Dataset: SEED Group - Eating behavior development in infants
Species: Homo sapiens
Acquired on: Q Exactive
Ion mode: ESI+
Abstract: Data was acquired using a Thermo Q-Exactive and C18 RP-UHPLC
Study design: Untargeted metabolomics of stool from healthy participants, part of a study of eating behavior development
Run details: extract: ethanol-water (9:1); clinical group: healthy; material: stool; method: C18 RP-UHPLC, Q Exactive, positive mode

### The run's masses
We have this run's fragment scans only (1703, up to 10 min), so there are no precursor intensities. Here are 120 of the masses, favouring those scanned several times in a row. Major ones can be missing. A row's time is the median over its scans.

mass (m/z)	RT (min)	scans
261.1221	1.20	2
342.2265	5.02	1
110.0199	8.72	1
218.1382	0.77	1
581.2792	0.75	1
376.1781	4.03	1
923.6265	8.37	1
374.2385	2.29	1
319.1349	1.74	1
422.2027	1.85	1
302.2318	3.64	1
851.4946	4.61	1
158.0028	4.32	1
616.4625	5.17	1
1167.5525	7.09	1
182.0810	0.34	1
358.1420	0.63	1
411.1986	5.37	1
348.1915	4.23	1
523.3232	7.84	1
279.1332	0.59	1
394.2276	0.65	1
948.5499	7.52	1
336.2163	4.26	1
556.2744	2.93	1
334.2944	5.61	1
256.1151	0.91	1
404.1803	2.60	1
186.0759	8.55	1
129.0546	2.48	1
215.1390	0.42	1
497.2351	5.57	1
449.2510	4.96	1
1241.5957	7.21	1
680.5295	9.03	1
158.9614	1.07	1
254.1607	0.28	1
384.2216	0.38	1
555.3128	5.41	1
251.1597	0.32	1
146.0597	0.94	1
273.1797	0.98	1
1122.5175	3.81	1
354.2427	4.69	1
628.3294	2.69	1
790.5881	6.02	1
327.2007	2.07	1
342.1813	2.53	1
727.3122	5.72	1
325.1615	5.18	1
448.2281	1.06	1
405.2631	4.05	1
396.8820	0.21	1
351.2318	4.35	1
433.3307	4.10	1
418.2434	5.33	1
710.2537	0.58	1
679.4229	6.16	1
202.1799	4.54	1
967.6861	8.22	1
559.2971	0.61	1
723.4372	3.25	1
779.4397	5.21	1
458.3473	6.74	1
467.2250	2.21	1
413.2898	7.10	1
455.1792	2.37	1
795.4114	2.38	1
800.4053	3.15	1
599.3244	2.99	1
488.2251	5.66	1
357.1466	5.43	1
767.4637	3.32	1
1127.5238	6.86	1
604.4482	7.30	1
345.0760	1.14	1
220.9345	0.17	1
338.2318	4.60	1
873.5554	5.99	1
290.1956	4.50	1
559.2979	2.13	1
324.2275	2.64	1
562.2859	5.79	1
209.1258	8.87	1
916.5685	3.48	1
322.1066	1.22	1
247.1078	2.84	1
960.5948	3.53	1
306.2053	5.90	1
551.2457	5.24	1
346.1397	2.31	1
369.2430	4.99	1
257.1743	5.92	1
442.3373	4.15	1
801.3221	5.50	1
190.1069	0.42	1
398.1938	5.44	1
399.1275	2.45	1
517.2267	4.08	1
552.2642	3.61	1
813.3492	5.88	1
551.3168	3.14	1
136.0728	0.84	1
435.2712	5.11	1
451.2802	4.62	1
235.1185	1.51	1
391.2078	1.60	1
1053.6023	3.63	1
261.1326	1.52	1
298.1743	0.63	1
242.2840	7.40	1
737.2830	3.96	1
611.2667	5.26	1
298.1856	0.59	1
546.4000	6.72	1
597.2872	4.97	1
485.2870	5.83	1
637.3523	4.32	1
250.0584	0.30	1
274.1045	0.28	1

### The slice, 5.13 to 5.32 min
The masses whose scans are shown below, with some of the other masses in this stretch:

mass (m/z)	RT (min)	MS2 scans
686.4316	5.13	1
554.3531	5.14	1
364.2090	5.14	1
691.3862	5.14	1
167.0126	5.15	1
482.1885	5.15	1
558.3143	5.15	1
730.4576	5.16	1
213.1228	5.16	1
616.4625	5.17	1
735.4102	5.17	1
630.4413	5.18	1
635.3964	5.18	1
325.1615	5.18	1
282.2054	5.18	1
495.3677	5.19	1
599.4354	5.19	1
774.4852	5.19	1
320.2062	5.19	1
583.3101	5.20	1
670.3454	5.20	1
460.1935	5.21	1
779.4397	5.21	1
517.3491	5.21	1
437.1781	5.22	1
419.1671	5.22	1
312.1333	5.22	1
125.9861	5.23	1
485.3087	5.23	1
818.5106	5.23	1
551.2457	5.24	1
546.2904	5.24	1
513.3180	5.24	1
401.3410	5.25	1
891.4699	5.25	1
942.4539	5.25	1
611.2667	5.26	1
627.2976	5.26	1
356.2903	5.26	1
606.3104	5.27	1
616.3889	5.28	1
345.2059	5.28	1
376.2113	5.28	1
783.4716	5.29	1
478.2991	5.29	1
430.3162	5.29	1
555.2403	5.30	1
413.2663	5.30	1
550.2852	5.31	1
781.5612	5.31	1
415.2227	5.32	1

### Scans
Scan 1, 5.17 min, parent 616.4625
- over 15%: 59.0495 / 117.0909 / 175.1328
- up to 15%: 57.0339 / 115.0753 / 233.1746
[M+NH4]+ of C30H62O11, probably PPG (10), CC(O)COC(C)COC(C)COC(C)COC(C)COC(C)COC(C)COC(C)COC(C)COC(C)CO. Confidence 0.81. Class: Organooxygen compounds.
Chance of each structure for C30H62O11 [M+NH4]+:
PPG (10), CC(O)COC(C)COC(C)COC(C)COC(C)COC(C)COC(C)COC(C)COC(C)COC(C)CO: 81%
CC(O)COC(C)COC(C)COC(C)COC(C)COCC(C)OCC(C)OCC(C)OCC(C)OCC(C)O: 6%
something else: 13%
Peak assignments:
57.0339 C3H5O+
59.0495 C3H7O+
115.0753 C6H11O2+
117.0909 C6H13O2+
175.1328 C9H19O3+
233.1746 C12H25O4+

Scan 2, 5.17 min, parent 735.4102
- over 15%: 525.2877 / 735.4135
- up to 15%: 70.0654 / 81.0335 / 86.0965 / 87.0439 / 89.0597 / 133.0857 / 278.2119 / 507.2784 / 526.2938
By mass alone: 89.0597 C4H9O2+, 87.0439 C4H7O2+, 86.0965 C5H12N+, 81.0335 C5H5O+, 70.0654 C4H8N+. Often a marker: 89.0597 (polyethylene glycol unit); isomers are possible.

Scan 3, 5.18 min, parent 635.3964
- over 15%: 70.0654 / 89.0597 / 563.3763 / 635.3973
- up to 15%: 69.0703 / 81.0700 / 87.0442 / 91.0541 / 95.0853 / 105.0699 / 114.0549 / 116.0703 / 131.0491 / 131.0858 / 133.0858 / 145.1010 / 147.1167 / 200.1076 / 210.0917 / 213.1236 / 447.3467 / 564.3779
By mass alone: 147.1167 C11H15+, 145.1010 C11H13+, 131.0858 C10H11+, 116.0703 C5H10NO2+, 114.0549 C5H8NO2+, 105.0699 C8H9+, 95.0853 C7H11+, 91.0541 C7H7+, 89.0597 C4H9O2+, 87.0442 C4H7O2+, 81.0700 C6H9+, 70.0654 C4H8N+, 69.0703 C5H9+. Often a marker: 89.0597 (polyethylene glycol unit), 70.0654 (proline immonium); isomers are possible.

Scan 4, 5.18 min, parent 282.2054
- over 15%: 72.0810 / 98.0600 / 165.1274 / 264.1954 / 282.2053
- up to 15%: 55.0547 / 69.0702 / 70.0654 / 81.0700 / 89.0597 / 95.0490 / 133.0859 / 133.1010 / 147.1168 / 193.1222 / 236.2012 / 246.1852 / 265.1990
Likely formula C16H27NO3 ([M+H]+, ion C16H28NO3+). Confidence 0.78.
Peak assignments:
55.0547 C4H7+
69.0702 C5H9+
70.0654 C4H8N+
72.0810 C4H10N+
81.0700 C6H9+
95.0490 C6H7O+
98.0600 C5H8NO+
147.1168 C11H15+
165.1274 C11H17O+
193.1222 C12H17O2+ loss of C4H11NO
236.2012 C15H26NO+ loss of CH2O2
246.1852 C16H24NO+ loss of 2 H2O
264.1954 C16H26NO2+ loss of H2O
282.2053 precursor

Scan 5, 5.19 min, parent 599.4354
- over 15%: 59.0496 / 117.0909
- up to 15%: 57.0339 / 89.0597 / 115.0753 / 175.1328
Comes out with scan 1, and the two masses fit one molecule, C30H62O11, as [M+NH4]+ there and [M+H]+ here. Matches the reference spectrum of PPG (10). Formula C30H62O11, ion [M+H]+, structure CC(O)COC(C)COC(C)COC(C)COC(C)COC(C)COC(C)COC(C)COC(C)COC(C)CO.
Peak assignments:
57.0339 C3H5O+
59.0496 C3H7O+
115.0753 C6H11O2+
117.0909 C6H13O2+
175.1328 C9H19O3+

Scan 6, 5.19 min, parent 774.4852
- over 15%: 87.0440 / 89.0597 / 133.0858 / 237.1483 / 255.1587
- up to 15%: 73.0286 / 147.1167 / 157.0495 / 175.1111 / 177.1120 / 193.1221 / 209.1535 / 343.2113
By mass alone: 147.1167 C11H15+, 89.0597 C4H9O2+, 87.0440 C4H7O2+. Often a marker: 89.0597 (polyethylene glycol unit); isomers are possible.

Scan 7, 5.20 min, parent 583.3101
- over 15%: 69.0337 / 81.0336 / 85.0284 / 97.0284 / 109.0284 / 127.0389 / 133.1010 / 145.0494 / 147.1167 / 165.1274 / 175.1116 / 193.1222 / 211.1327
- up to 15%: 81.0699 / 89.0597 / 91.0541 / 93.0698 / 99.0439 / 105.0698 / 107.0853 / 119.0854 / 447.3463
Ion formula C30H47O11+; adduct and structure open. Confidence 0.99.
Peak assignments:
69.0337 C4H5O+
81.0336 C5H5O+
81.0699 C6H9+
85.0284 C4H5O2+
89.0597 C4H9O2+
91.0541 C7H7+
93.0698 C7H9+
97.0284 C5H5O2+
99.0439 C5H7O2+
105.0698 C8H9+
107.0853 C8H11+
109.0284 C6H5O2+
119.0854 C9H11+
127.0389 C6H7O3+
145.0494 C6H9O4+
147.1167 C11H15+
165.1274 C11H17O+
175.1116 C12H15O+
193.1222 C12H17O2+
211.1327 C12H19O3+

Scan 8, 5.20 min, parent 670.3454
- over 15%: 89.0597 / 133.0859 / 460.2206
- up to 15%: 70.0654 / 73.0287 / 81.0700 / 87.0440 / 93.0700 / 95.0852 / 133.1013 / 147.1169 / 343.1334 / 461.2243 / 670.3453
By mass alone: 89.0597 C4H9O2+, 87.0440 C4H7O2+, 73.0287 C3H5O2+. Often a marker: 89.0597 (polyethylene glycol unit); isomers are possible.

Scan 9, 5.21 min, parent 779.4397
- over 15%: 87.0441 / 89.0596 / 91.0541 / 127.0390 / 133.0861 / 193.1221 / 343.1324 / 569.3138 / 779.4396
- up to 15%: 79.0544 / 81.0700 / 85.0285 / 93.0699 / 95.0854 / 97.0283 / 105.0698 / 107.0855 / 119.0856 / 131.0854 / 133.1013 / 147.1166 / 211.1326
By mass alone: 147.1166 C11H15+, 131.0854 C10H11+, 127.0390 C6H7O3+, 119.0856 C9H11+, 107.0855 C8H11+, 105.0698 C8H9+, 97.0283 C5H5O2+, 95.0854 C7H11+, 93.0699 C7H9+, 91.0541 C7H7+, 89.0596 C4H9O2+, 87.0441 C4H7O2+, 85.0285 C4H5O2+, 81.0700 C6H9+, 79.0544 C6H7+. Often a marker: 91.0541 (benzyl or tropylium), 89.0596 (polyethylene glycol unit); isomers are possible.

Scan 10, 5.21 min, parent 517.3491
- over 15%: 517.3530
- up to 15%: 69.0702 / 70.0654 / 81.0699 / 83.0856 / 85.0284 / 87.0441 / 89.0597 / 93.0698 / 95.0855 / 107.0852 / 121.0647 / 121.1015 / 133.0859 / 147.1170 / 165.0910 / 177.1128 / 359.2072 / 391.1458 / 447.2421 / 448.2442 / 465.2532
By mass alone: 147.1170 C11H15+, 121.1015 C9H13+, 121.0647 C8H9O+, 107.0852 C8H11+, 95.0855 C7H11+, 93.0698 C7H9+, 89.0597 C4H9O2+, 87.0441 C4H7O2+, 85.0284 C4H5O2+, 83.0856 C6H11+, 81.0699 C6H9+, 70.0654 C4H8N+, 69.0702 C5H9+. Often a marker: 89.0597 (polyethylene glycol unit), 70.0654 (proline immonium); isomers are possible. Candidate ion formulas, none certain: C26H49N2O8+ 0.09.

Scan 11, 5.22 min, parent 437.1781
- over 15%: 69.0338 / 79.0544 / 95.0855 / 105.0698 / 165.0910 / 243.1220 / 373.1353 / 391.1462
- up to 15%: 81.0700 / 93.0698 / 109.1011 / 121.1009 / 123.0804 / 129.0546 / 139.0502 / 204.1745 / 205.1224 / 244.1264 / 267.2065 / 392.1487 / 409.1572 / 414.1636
By mass alone: 139.0502 C6H7N2O2+, 129.0546 C6H9O3+, 123.0804 C8H11O+, 121.1009 C9H13+, 109.1011 C8H13+, 105.0698 C8H9+, 95.0855 C7H11+, 93.0698 C7H9+, 81.0700 C6H9+, 79.0544 C6H7+, 69.0338 C4H5O+.

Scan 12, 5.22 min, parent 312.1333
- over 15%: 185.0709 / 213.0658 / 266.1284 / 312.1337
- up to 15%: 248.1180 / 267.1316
Likely formula C17H17N3O3 ([M+H]+, ion C17H18N3O3+). Confidence 1.00.
Chance of each structure for C17H17N3O3 [M+H]+:
CC(C)C(NC(=O)c1cc2c(cn1)[nH]c1ccccc12)C(=O)O: 31%
CC(C)C(NC(=O)c1nccc2c1[nH]c1ccccc12)C(=O)O (in silico): 9%
something else: 60%
Peak assignments:
185.0709 C11H9N2O+
213.0658 C12H9N2O2+ loss of C5H9NO
248.1180 C16H14N3+ loss of CH2O2 + H2O
266.1284 C16H16N3O+ loss of CH2O2
312.1337 precursor

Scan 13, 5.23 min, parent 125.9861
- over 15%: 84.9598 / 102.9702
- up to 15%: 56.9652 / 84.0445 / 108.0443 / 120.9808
Likely calcium adduct ion: CaC3H4NO2+. Confidence 0.65.

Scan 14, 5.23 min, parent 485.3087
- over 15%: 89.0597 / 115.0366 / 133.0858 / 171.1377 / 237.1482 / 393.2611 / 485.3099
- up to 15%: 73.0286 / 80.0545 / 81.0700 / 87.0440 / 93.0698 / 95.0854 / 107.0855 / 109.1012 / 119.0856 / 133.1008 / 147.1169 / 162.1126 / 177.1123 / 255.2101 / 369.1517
By mass alone: 171.1377 C10H19O2+, 162.1126 C7H16NO3+, 147.1169 C11H15+, 119.0856 C9H11+, 109.1012 C8H13+, 107.0855 C8H11+, 95.0854 C7H11+, 93.0698 C7H9+, 89.0597 C4H9O2+, 87.0440 C4H7O2+, 81.0700 C6H9+, 73.0286 C3H5O2+. Often a marker: 89.0597 (polyethylene glycol unit); isomers are possible. Candidate ion formulas, none certain: C24H46NaO8+ 0.08.

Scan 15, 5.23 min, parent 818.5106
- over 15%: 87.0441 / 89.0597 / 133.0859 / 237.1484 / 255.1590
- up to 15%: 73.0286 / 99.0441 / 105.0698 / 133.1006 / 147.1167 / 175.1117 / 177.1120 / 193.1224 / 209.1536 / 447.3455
Ion formula probably C38H76NO17+. Another ion of the same compound would help confirm this. Confidence 0.74.
Peak assignments:
73.0286 C3H5O2+
87.0441 C4H7O2+
89.0597 C4H9O2+
99.0441 C5H7O2+
105.0698 C8H9+
147.1167 C11H15+
175.1117 C12H15O+
177.1120 C8H17O4+
193.1224 C12H17O2+
209.1536 C13H21O2+
237.1484 C14H21O3+
255.1590 C14H23O4+
447.3455 C28H47O4+

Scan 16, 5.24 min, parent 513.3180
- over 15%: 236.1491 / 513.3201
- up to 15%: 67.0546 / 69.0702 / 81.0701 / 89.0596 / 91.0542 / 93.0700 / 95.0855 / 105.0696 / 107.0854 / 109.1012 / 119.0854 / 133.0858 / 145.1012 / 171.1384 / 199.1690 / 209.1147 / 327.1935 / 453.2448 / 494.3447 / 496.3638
By mass alone: 171.1384 C10H19O2+, 145.1012 C11H13+, 119.0854 C9H11+, 109.1012 C8H13+, 107.0854 C8H11+, 105.0696 C8H9+, 95.0855 C7H11+, 93.0700 C7H9+, 91.0542 C7H7+, 89.0596 C4H9O2+, 81.0701 C6H9+, 69.0702 C5H9+, 67.0546 C5H7+. Often a marker: 91.0542 (benzyl or tropylium), 89.0596 (polyethylene glycol unit); isomers are possible.

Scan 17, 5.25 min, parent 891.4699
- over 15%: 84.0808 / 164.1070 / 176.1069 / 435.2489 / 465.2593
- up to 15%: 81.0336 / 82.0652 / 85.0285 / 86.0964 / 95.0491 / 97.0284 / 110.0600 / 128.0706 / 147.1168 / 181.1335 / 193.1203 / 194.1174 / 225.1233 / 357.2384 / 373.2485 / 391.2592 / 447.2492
By mass alone: 164.1070 C10H14NO+, 147.1168 C11H15+, 128.0706 C6H10NO2+, 110.0600 C6H8NO+, 97.0284 C5H5O2+, 95.0491 C6H7O+, 86.0964 C5H12N+, 84.0808 C5H10N+, 81.0336 C5H5O+. Often a marker: 84.0808 (lysine or pipecolate immonium); isomers are possible.

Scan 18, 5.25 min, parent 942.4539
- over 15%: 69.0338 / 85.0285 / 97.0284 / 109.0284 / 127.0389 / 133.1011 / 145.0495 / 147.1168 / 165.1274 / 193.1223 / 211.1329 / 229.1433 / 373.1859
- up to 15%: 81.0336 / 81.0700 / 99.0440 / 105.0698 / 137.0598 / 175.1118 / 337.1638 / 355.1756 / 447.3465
By mass alone: 165.1274 C11H17O+, 147.1168 C11H15+, 145.0495 C6H9O4+, 127.0389 C6H7O3+, 109.0284 C6H5O2+, 105.0698 C8H9+, 99.0440 C5H7O2+, 97.0284 C5H5O2+, 85.0285 C4H5O2+, 81.0700 C6H9+, 81.0336 C5H5O+, 69.0338 C4H5O+.

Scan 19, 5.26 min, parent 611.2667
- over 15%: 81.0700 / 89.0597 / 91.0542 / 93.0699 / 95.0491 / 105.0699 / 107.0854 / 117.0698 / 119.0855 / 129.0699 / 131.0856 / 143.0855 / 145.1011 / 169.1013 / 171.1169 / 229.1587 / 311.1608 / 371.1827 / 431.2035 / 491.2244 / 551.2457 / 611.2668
Ion formula probably C28H44NaO13+. Confidence 0.59.
Peak assignments:
81.0700 C6H9+
89.0597 C4H9O2+
91.0542 C7H7+
93.0699 C7H9+
95.0491 C6H7O+
105.0699 C8H9+
107.0854 C8H11+
117.0698 C9H9+
119.0855 C9H11+
129.0699 C10H9+
131.0856 C10H11+
143.0855 C11H11+
145.1011 C11H13+
169.1013 C13H13+
171.1169 C13H15+
229.1587 C16H21O+
311.1608 C18H24NaO3+
371.1827 C20H28NaO5+
431.2035 C22H32NaO7+
491.2244 C24H36NaO9+
551.2457 C26H40NaO11+ loss of C2H4O2
611.2668 precursor

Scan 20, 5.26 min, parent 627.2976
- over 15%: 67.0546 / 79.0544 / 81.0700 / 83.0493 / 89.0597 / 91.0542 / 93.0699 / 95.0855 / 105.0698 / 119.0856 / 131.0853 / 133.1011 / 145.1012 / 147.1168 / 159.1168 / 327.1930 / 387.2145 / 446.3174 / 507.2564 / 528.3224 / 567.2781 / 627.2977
Ion formula probably C29H48NaO13+. Another ion of the same compound would help confirm this. Confidence 0.71.
Peak assignments:
67.0546 C5H7+
79.0544 C6H7+
81.0700 C6H9+
83.0493 C5H7O+
89.0597 C4H9O2+
91.0542 C7H7+
93.0699 C7H9+
95.0855 C7H11+
105.0698 C8H9+
119.0856 C9H11+
131.0853 C10H11+
145.1012 C11H13+
147.1168 C11H15+
159.1168 C12H15+
327.1930 C19H28NaO3+
387.2145 C21H32NaO5+
507.2564 C25H40NaO9+
567.2781 C27H44NaO11+ loss of C2H4O2
627.2977 precursor

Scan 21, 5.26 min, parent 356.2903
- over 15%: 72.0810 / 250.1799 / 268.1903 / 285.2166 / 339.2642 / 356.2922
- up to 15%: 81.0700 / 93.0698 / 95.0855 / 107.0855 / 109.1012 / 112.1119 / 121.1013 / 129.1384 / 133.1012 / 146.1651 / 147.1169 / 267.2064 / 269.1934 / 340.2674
Likely formula C19H37N3O3 ([M+H]+, ion C19H38N3O3+). Confidence 0.92.
Peak assignments:
72.0810 C4H10N+
81.0700 C6H9+
93.0698 C7H9+
95.0855 C7H11+
107.0855 C8H11+
109.1012 C8H13+
112.1119 C7H14N+
121.1013 C9H13+
129.1384 C7H17N2+
146.1651 C7H20N3+
147.1169 C11H15+
267.2064 C15H27N2O2+ loss of C4H11NO
268.1903 C15H26NO3+ loss of C4H12N2
285.2166 C15H29N2O3+ loss of C4H9N
339.2642 C19H35N2O3+ loss of NH3
356.2922 precursor

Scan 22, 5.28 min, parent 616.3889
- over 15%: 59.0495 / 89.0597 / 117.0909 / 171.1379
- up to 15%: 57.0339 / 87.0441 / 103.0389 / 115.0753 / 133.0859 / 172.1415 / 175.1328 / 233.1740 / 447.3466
[M+NH4]+ of C28H54O13, probably CCCCCCCC(=O)OCCOCCOCCOCCOCCOCCOCCOCCOCCOCC(=O)O. Confidence 0.73.
Chance of each structure for C28H54O13 [M+NH4]+:
CCCCCCCC(=O)OCCOCCOCCOCCOCCOCCOCCOCCOCCOCC(=O)O: 73%
CCCCC(CC)C(=O)OCCOCCOCCOCCOCCOCCOCCOCCOCCOCC(=O)O: 4%
something else: 23%
Peak assignments:
57.0339 C3H5O+
59.0495 C3H7O+
87.0441 C4H7O2+
89.0597 C4H9O2+
103.0389 C4H7O3+ (piece *CCOCC(=O)O)
115.0753 C6H11O2+
117.0909 C6H13O2+
171.1379 C10H19O2+ (piece *CCOC(=O)CCCCCCC)
175.1328 C9H19O3+
233.1740 C12H25O4+ (piece *OCCOCCOC(=O)CCCCCCC)

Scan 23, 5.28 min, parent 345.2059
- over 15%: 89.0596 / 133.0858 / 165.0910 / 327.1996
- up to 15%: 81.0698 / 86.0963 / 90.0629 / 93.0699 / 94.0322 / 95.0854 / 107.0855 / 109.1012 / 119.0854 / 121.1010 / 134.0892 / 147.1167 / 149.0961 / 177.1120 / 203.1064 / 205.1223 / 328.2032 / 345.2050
Ion formula C21H29O4+; adduct and structure open. This scan alone may not settle the call. Confidence 0.98.
Peak assignments:
81.0698 C6H9+
93.0699 C7H9+
95.0854 C7H11+
107.0855 C8H11+
109.1012 C8H13+
119.0854 C9H11+
121.1010 C9H13+
147.1167 C11H15+
149.0961 C10H13O+
165.0910 C10H13O2+
203.1064 C13H15O2+
205.1223 C13H17O2+
345.2050 precursor

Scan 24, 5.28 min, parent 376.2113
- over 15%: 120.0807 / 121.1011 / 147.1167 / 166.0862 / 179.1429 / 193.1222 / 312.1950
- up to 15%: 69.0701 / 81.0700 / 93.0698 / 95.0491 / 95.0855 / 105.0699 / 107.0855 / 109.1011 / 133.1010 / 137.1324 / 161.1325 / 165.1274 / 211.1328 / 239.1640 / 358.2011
Likely formula C21H29NO5 ([M+H]+, ion C21H30NO5+). Confidence 0.88.
Peak assignments:
69.0701 C5H9+
81.0700 C6H9+
93.0698 C7H9+
95.0491 C6H7O+
95.0855 C7H11+
105.0699 C8H9+
107.0855 C8H11+
109.1011 C8H13+
120.0807 C8H10N+
121.1011 C9H13+
137.1324 C10H17+
147.1167 C11H15+
161.1325 C12H17+
165.1274 C11H17O+
166.0862 C9H12NO2+
179.1429 C12H19O+
193.1222 C12H17O2+
211.1328 C12H19O3+
239.1640 C14H23O3+
312.1950 C20H26NO2+ loss of CH2O2 + H2O
358.2011 C21H28NO4+ loss of H2O

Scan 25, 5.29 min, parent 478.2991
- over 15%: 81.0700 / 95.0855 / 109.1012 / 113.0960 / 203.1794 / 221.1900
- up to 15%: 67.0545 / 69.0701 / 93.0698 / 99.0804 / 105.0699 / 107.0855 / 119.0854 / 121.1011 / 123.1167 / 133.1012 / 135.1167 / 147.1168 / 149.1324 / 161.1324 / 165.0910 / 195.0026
Likely formula C23H40O9 ([M+NH4]+, ion C23H44NO9+). Confidence 0.95.
Peak assignments:
67.0545 C5H7+
69.0701 C5H9+
81.0700 C6H9+
93.0698 C7H9+
95.0855 C7H11+
99.0804 C6H11O+
105.0699 C8H9+
107.0855 C8H11+
109.1012 C8H13+
113.0960 C7H13O+
119.0854 C9H11+
121.1011 C9H13+
123.1167 C9H15+
135.1167 C10H15+
147.1168 C11H15+
149.1324 C11H17+
161.1324 C12H17+
165.0910 C10H13O2+
203.1794 C15H23+
221.1900 C15H25O+

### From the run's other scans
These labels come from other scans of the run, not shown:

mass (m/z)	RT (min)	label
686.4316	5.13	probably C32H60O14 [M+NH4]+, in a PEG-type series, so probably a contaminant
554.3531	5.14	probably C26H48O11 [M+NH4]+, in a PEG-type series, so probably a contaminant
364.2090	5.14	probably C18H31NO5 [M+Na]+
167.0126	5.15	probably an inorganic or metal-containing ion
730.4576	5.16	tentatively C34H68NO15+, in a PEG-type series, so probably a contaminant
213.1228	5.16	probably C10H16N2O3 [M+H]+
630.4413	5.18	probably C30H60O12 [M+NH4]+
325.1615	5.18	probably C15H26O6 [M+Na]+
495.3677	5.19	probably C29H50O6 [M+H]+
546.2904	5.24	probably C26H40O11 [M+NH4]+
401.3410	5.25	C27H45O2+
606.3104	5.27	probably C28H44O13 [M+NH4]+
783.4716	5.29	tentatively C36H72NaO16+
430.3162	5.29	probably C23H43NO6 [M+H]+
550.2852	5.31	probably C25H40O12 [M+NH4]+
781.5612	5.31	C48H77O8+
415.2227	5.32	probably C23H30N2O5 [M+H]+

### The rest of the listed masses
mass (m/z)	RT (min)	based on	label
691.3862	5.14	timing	probably [M+Na]+ of the molecule that gives 686.4316 (C32H60O14), in a PEG-type series, so probably a contaminant
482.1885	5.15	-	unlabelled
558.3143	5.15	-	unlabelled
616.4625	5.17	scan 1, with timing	probably [M+NH4]+ of the molecule that gives 599.4354 (putatively PPG (10)), usually a lab contaminant
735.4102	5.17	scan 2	unlabelled
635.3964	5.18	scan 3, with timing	probably [M+Na]+ of the molecule that gives 630.4413 (C30H60O12)
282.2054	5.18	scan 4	probably C16H27NO3 [M+H]+
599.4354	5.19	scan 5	putatively PPG (10), C30H62O11 [M+H]+, usually a lab contaminant
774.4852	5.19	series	likely an ethoxylated polymer, one of a series 44.026 Da apart in neutral mass
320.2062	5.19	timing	probably [M+NH4]+ of the molecule that gives 325.1615 (C15H26O6)
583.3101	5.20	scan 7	C30H47O11+
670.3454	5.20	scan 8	unlabelled
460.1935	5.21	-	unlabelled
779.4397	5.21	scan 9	unlabelled
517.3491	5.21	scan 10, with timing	probably [M+Na]+ of the molecule that gives 495.3677 (C29H50O6)
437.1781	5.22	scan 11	unlabelled
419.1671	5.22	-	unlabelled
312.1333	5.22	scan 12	probably C17H17N3O3 [M+H]+
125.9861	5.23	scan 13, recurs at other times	probably a calcium adduct ion (perhaps background, or a peak's tail)
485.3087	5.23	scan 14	unlabelled
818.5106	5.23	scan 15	tentatively C38H76NO17+, in a PEG-type series, so probably a contaminant
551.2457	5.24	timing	probably [M+Na]+ of the molecule that gives 546.2904 (C26H40O11)
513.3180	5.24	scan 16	unlabelled
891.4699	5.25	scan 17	unlabelled
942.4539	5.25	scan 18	unlabelled
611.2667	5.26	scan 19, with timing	probably [M+Na]+ of the molecule that gives 606.3104 (C28H44O13)
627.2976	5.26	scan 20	tentatively C29H48NaO13+
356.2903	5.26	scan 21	probably C19H37N3O3 [M+H]+
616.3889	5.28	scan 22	likely CCCCCCCC(=O)OCCOCCOCCOCCOCCOCCOCCOCCOCCOCC(=O)O, C28H54O13 [M+NH4]+, usually a lab contaminant
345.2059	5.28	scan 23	probably C21H29O4+
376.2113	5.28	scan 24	probably C21H29NO5 [M+H]+
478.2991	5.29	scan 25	probably C23H40O9 [M+NH4]+
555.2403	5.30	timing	probably [M+Na]+ of the molecule that gives 550.2852 (C25H40O12)
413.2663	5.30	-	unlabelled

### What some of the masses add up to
- At 5.13 min, 2 masses probably come from one molecule, C32H60O14, in a PEG-type series, so probably a contaminant: 686.4316 [M+NH4]+ and 691.3862 [M+Na]+.
- At 5.18 min, 2 masses probably come from one molecule, C30H60O12: 630.4413 [M+NH4]+ and 635.3964 [M+Na]+.
- At 5.18 min, 2 masses probably come from one molecule, C15H26O6: 325.1615 [M+Na]+ and 320.2062 [M+NH4]+.
- At 5.19 min, 2 masses probably come from one molecule, C29H50O6: 495.3677 [M+H]+ and 517.3491 [M+Na]+.
- At 5.19 min, 2 masses probably come from one molecule, putatively PPG (10) (C30H62O11), usually a lab contaminant: 599.4354 [M+H]+ and 616.4625 [M+NH4]+.
- At 5.24 min, 2 masses probably come from one molecule, C26H40O11: 546.2904 [M+NH4]+ and 551.2457 [M+Na]+.
- At 5.27 min, 2 masses probably come from one molecule, C28H44O13: 606.3104 [M+NH4]+ and 611.2667 [M+Na]+.
- At 5.31 min, 2 masses probably come from one molecule, C25H40O12: 550.2852 [M+NH4]+ and 555.2403 [M+Na]+.